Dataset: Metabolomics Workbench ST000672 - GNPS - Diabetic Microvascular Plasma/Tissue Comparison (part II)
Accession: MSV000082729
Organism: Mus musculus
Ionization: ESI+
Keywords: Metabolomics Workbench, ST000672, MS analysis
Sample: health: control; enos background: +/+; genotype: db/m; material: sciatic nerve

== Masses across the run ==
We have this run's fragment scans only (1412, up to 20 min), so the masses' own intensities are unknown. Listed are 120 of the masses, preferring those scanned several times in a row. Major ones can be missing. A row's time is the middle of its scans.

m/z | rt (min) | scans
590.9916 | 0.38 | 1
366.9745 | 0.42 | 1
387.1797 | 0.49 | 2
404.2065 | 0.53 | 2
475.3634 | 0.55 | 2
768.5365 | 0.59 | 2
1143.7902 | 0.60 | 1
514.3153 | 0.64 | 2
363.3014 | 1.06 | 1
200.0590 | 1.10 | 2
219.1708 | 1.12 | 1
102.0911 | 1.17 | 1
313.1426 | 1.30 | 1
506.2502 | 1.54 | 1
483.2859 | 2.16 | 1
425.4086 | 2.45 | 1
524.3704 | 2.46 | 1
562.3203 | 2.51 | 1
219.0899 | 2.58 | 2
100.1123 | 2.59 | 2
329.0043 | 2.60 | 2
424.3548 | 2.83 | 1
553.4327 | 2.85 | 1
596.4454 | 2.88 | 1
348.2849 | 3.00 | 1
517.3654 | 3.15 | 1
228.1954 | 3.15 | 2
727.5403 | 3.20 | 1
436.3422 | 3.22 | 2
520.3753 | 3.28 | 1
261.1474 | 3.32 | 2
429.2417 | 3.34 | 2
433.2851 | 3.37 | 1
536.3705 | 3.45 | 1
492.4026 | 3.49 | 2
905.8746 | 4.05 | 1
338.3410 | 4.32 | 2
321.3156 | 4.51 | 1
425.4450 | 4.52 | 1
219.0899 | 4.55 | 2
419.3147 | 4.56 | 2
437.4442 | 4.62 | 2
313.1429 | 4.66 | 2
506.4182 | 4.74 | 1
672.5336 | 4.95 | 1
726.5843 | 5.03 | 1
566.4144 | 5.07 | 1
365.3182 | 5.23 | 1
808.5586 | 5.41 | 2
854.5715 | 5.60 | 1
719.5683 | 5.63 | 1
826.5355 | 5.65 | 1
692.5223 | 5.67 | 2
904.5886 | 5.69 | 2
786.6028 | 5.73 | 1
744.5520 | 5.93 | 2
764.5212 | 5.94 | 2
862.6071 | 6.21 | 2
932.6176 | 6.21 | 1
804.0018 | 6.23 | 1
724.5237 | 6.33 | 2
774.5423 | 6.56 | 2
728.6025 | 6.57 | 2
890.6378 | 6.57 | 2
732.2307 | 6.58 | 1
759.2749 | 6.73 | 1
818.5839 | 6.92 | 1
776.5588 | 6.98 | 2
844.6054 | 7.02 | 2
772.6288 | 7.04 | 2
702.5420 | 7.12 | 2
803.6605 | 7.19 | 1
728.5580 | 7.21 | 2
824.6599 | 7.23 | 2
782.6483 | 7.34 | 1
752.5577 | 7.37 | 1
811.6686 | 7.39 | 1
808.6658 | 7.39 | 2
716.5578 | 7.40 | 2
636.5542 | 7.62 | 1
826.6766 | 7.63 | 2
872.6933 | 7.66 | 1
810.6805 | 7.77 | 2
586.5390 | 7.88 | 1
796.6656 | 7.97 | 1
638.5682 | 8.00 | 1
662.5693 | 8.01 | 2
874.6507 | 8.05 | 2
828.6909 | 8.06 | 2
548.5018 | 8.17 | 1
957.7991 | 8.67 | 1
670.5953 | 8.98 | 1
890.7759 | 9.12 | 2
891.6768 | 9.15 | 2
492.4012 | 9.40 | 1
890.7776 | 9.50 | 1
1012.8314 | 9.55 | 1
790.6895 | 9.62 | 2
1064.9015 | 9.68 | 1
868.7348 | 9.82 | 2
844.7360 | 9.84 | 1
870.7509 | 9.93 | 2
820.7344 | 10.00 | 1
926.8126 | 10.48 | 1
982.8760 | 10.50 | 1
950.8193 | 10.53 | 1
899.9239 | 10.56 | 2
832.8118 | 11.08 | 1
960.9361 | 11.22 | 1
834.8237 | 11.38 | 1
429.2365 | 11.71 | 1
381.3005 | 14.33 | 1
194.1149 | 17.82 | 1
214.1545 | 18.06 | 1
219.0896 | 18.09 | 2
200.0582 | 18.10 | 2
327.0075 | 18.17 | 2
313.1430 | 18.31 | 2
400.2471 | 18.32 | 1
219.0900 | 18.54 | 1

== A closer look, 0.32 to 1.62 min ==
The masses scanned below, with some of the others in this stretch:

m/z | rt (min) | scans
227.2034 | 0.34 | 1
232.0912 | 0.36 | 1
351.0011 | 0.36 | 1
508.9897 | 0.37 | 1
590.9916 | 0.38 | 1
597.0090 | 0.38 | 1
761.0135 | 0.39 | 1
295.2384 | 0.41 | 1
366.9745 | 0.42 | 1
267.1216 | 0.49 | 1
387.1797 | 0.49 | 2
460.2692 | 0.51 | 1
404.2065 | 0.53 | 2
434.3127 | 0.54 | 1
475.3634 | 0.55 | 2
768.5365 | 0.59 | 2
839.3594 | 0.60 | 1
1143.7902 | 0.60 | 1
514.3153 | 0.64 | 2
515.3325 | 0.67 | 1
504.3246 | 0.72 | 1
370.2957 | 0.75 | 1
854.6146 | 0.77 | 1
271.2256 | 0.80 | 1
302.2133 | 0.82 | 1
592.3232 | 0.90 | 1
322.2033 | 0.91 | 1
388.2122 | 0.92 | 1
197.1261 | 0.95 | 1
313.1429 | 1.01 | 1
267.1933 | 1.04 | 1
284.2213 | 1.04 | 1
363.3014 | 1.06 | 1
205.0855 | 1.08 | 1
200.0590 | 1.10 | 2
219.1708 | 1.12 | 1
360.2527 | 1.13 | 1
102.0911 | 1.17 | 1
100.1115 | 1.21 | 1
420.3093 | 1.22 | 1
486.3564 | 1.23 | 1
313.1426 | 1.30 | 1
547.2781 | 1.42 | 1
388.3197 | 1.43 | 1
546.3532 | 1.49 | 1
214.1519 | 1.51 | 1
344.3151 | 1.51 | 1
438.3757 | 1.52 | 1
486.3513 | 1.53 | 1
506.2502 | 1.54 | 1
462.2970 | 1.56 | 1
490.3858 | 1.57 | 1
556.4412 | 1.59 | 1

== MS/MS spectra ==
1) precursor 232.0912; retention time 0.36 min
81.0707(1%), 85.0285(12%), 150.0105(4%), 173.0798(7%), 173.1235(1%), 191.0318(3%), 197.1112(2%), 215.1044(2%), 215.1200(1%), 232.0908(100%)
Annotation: Small ions: 85.0285 C4H5O2+. No confident formula. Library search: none.

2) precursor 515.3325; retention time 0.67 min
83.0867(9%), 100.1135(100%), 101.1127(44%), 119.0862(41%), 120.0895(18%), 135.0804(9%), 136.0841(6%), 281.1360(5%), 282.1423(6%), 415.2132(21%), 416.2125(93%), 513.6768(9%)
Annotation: Small ions: 119.0862 C9H11+, 83.0867 C6H11+. No confident formula. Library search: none.

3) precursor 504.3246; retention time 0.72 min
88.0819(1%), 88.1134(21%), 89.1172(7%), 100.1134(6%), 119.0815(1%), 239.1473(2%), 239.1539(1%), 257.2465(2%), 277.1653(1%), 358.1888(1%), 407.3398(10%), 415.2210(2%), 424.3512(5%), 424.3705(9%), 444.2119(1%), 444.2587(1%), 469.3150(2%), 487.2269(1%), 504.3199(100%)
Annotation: Neutral losses: SO3 to 424.3705. Small ions: 100.1134 C6H14N+, 88.1134 C5H14N+. No confident formula. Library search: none.

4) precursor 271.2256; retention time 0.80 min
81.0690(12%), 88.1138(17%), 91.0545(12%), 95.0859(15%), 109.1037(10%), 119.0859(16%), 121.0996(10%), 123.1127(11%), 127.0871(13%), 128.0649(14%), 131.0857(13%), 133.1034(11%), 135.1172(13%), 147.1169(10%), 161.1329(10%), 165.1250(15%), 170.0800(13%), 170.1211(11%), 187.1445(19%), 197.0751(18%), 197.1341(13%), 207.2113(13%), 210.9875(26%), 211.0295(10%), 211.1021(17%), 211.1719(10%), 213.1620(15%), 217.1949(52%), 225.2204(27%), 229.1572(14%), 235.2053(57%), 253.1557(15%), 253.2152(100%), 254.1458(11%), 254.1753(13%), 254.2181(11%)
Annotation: Neutral losses: H2O to 253.2152, 2 H2O to 235.2053, CH2O2 to 225.2204, 3 H2O to 217.1949. Small ions: 95.0859 C7H11+. No confident formula. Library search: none.

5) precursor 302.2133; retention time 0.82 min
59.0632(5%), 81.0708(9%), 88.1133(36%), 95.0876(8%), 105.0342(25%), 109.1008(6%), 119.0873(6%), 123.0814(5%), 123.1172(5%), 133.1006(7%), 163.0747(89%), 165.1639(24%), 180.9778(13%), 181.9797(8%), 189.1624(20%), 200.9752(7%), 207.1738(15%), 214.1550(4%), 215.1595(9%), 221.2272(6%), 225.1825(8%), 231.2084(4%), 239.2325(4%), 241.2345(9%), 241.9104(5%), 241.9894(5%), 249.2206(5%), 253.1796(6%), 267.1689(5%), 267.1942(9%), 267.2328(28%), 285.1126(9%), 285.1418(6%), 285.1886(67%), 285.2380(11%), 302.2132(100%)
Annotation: Ion formula probably C16H32NO2S+. This scan alone may not settle the call.

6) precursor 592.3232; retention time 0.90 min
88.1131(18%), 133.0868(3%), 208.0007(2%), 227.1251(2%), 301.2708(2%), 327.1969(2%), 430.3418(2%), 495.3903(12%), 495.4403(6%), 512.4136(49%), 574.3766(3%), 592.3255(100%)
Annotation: Small ions: 133.0868 C6H13O3+, 88.1131 C5H14N+. No confident formula. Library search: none.

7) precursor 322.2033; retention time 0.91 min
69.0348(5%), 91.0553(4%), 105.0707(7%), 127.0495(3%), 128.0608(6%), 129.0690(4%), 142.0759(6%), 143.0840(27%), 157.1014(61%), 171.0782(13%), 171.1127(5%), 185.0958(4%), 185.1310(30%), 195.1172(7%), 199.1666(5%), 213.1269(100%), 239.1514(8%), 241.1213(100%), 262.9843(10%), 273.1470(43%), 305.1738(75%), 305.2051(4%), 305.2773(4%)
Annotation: Small ions: 157.1014 C12H13+, 105.0707 C8H9+, 69.0348 C4H5O+. No confident formula. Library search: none.

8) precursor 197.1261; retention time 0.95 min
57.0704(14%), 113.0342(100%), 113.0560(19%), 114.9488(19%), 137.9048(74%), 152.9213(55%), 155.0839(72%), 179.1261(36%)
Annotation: Small ions: 57.0704 C4H9+. No confident formula. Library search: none.

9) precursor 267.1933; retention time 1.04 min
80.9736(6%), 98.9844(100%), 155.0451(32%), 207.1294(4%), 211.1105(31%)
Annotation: Ion formula probably C16H27O3+. Another ion of the same compound would help confirm this. Some main peaks are unassigned, so the spectrum may be mixed.

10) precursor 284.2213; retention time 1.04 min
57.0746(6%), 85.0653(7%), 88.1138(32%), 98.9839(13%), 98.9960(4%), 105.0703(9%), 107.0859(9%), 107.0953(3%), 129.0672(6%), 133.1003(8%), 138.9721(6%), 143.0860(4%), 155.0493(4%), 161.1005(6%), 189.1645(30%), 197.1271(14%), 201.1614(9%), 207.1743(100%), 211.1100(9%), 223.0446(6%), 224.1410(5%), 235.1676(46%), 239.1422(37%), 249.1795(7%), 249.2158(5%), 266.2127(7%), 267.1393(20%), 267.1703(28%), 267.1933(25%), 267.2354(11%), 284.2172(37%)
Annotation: The ion is C16H30NO3+.

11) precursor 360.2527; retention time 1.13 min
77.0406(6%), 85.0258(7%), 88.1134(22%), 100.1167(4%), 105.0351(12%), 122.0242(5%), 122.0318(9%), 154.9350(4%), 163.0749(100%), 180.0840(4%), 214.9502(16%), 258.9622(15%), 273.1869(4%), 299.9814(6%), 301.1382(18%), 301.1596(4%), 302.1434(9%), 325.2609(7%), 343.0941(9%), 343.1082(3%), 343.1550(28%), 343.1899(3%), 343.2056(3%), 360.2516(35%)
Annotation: Ion formula probably C22H34NO3+. Another ion of the same compound would help confirm this.
Annotated peaks: 88.1134 C5H14N+; 122.0242 C6H4NO2+; 163.0749 C10H11O2+; 273.1869 C18H25O2+ (C4H9NO lost); 360.2516 C22H34NO3+ precursor

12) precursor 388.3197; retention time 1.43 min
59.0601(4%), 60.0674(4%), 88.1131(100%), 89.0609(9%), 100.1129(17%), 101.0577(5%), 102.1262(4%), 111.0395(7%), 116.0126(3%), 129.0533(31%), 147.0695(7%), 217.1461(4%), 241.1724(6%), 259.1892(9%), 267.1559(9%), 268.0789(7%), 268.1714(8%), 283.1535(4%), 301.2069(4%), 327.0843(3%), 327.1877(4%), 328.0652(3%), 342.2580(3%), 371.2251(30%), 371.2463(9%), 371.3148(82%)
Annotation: Small ions: 100.1129 C6H14N+, 89.0609 C4H9O2+, 88.1131 C5H14N+. No confident formula. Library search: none.

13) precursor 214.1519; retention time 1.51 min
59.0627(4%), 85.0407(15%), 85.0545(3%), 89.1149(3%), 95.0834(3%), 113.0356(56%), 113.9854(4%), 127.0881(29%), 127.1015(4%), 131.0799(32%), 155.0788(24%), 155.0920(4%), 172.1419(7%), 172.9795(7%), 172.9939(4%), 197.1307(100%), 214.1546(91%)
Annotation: Neutral losses: C3H9N to 155.0788. No confident formula. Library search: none.

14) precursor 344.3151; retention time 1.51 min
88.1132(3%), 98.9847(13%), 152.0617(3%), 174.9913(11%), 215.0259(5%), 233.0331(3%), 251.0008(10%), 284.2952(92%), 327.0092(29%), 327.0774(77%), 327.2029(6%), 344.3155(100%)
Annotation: C20H42NO3+; most likely C20H41NO3 as [M+H]+. No structure assigned.

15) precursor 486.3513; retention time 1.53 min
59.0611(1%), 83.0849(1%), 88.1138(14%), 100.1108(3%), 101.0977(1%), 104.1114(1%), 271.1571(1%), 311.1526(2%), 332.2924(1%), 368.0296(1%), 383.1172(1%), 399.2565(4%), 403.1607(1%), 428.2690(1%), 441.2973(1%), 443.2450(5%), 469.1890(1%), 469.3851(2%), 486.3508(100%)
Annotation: Small ions: 83.0849 C6H11+, 59.0611 C2H7N2+. No confident formula. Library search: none.

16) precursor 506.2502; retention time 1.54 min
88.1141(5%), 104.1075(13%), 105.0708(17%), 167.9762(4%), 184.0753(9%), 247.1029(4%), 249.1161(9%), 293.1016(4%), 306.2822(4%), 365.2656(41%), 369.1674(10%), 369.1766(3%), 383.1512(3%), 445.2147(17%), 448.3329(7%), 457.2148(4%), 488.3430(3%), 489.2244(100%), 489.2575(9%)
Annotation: Neutral losses: NH3 to 489.2244. Small ions: 105.0708 C8H9+, 104.1075 C5H14NO+. No confident formula. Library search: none.

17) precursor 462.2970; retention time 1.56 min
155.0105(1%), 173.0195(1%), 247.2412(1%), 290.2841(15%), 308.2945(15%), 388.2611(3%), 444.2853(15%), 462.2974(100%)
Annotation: Tentatively the lipid LPE O-18:3 (C23H44NO6P, [M+H]+). Another ion of the same compound would help confirm this.
Annotated peaks: 155.0105 C3H8O5P+; 247.2412 C18H31+; 290.2841 C20H36N+; 308.2945 C20H38NO+; 388.2611 C20H39NO4P+ (C3H6O2 lost); 444.2853 C23H43NO5P+ (H2O lost); 462.2974 C23H45NO6P+ precursor

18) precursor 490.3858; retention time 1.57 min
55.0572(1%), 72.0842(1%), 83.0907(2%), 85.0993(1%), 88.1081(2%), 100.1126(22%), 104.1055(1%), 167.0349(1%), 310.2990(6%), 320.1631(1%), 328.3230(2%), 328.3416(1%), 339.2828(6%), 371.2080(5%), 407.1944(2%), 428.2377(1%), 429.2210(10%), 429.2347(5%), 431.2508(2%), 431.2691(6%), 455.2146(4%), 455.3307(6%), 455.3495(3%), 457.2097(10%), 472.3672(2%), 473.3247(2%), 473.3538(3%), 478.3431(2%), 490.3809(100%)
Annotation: Neutral losses: H2O + NH3 to 455.3495. Small ions: 100.1126 C6H14N+. No confident formula. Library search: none.

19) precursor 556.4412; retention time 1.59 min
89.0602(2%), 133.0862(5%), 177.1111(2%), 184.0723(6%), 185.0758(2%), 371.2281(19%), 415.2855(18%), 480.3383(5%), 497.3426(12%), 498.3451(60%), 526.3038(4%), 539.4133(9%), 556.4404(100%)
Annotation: The ion is C28H62NO9+. This scan alone may not settle the call.

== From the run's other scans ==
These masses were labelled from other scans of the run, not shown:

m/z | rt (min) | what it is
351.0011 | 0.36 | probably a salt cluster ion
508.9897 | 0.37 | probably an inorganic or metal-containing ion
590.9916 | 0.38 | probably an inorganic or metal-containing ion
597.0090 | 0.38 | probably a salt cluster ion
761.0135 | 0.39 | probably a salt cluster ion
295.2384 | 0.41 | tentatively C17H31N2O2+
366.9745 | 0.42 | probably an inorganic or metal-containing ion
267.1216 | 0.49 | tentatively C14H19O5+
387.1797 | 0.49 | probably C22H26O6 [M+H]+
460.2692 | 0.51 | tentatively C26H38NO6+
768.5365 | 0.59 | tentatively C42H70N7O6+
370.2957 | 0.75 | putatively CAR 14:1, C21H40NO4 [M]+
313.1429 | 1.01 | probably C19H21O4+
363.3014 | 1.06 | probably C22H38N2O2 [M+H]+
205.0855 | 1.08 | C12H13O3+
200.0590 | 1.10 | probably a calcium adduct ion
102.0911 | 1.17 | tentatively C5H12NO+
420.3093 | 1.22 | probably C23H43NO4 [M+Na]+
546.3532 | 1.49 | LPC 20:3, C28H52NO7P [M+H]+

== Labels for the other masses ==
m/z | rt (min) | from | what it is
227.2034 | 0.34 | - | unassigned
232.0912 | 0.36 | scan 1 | unassigned
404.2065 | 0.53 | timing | probably [M+NH4]+ of the molecule that gives 387.1797 (C22H26O6)
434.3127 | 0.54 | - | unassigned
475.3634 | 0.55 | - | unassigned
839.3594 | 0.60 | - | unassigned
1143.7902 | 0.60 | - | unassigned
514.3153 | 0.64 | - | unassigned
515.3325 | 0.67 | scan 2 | unassigned
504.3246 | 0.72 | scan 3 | unassigned
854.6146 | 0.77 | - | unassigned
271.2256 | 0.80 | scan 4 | unassigned
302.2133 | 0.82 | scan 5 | tentatively C16H32NO2S+
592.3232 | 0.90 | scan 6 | unassigned
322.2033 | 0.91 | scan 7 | unassigned
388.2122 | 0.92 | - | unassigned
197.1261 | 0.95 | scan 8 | unassigned
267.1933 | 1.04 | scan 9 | tentatively C16H27O3+ (the spectrum may be mixed)
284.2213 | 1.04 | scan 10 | probably C16H30NO3+
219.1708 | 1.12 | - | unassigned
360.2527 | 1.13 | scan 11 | tentatively C22H34NO3+
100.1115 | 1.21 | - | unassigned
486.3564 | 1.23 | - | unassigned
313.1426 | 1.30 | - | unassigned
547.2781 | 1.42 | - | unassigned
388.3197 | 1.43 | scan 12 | unassigned
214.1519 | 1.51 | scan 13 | unassigned
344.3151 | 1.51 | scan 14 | probably C20H41NO3 [M+H]+
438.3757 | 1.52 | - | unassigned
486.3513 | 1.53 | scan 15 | unassigned
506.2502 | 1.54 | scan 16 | unassigned
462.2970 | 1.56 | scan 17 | tentatively LPE O-18:3, C23H44NO6P [M+H]+
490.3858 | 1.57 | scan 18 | unassigned
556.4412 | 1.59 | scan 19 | probably C28H62NO9+

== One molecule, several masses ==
- At 0.49 min, 2 masses probably come from one molecule, C22H26O6: 387.1797 [M+H]+ and 404.2065 [M+NH4]+.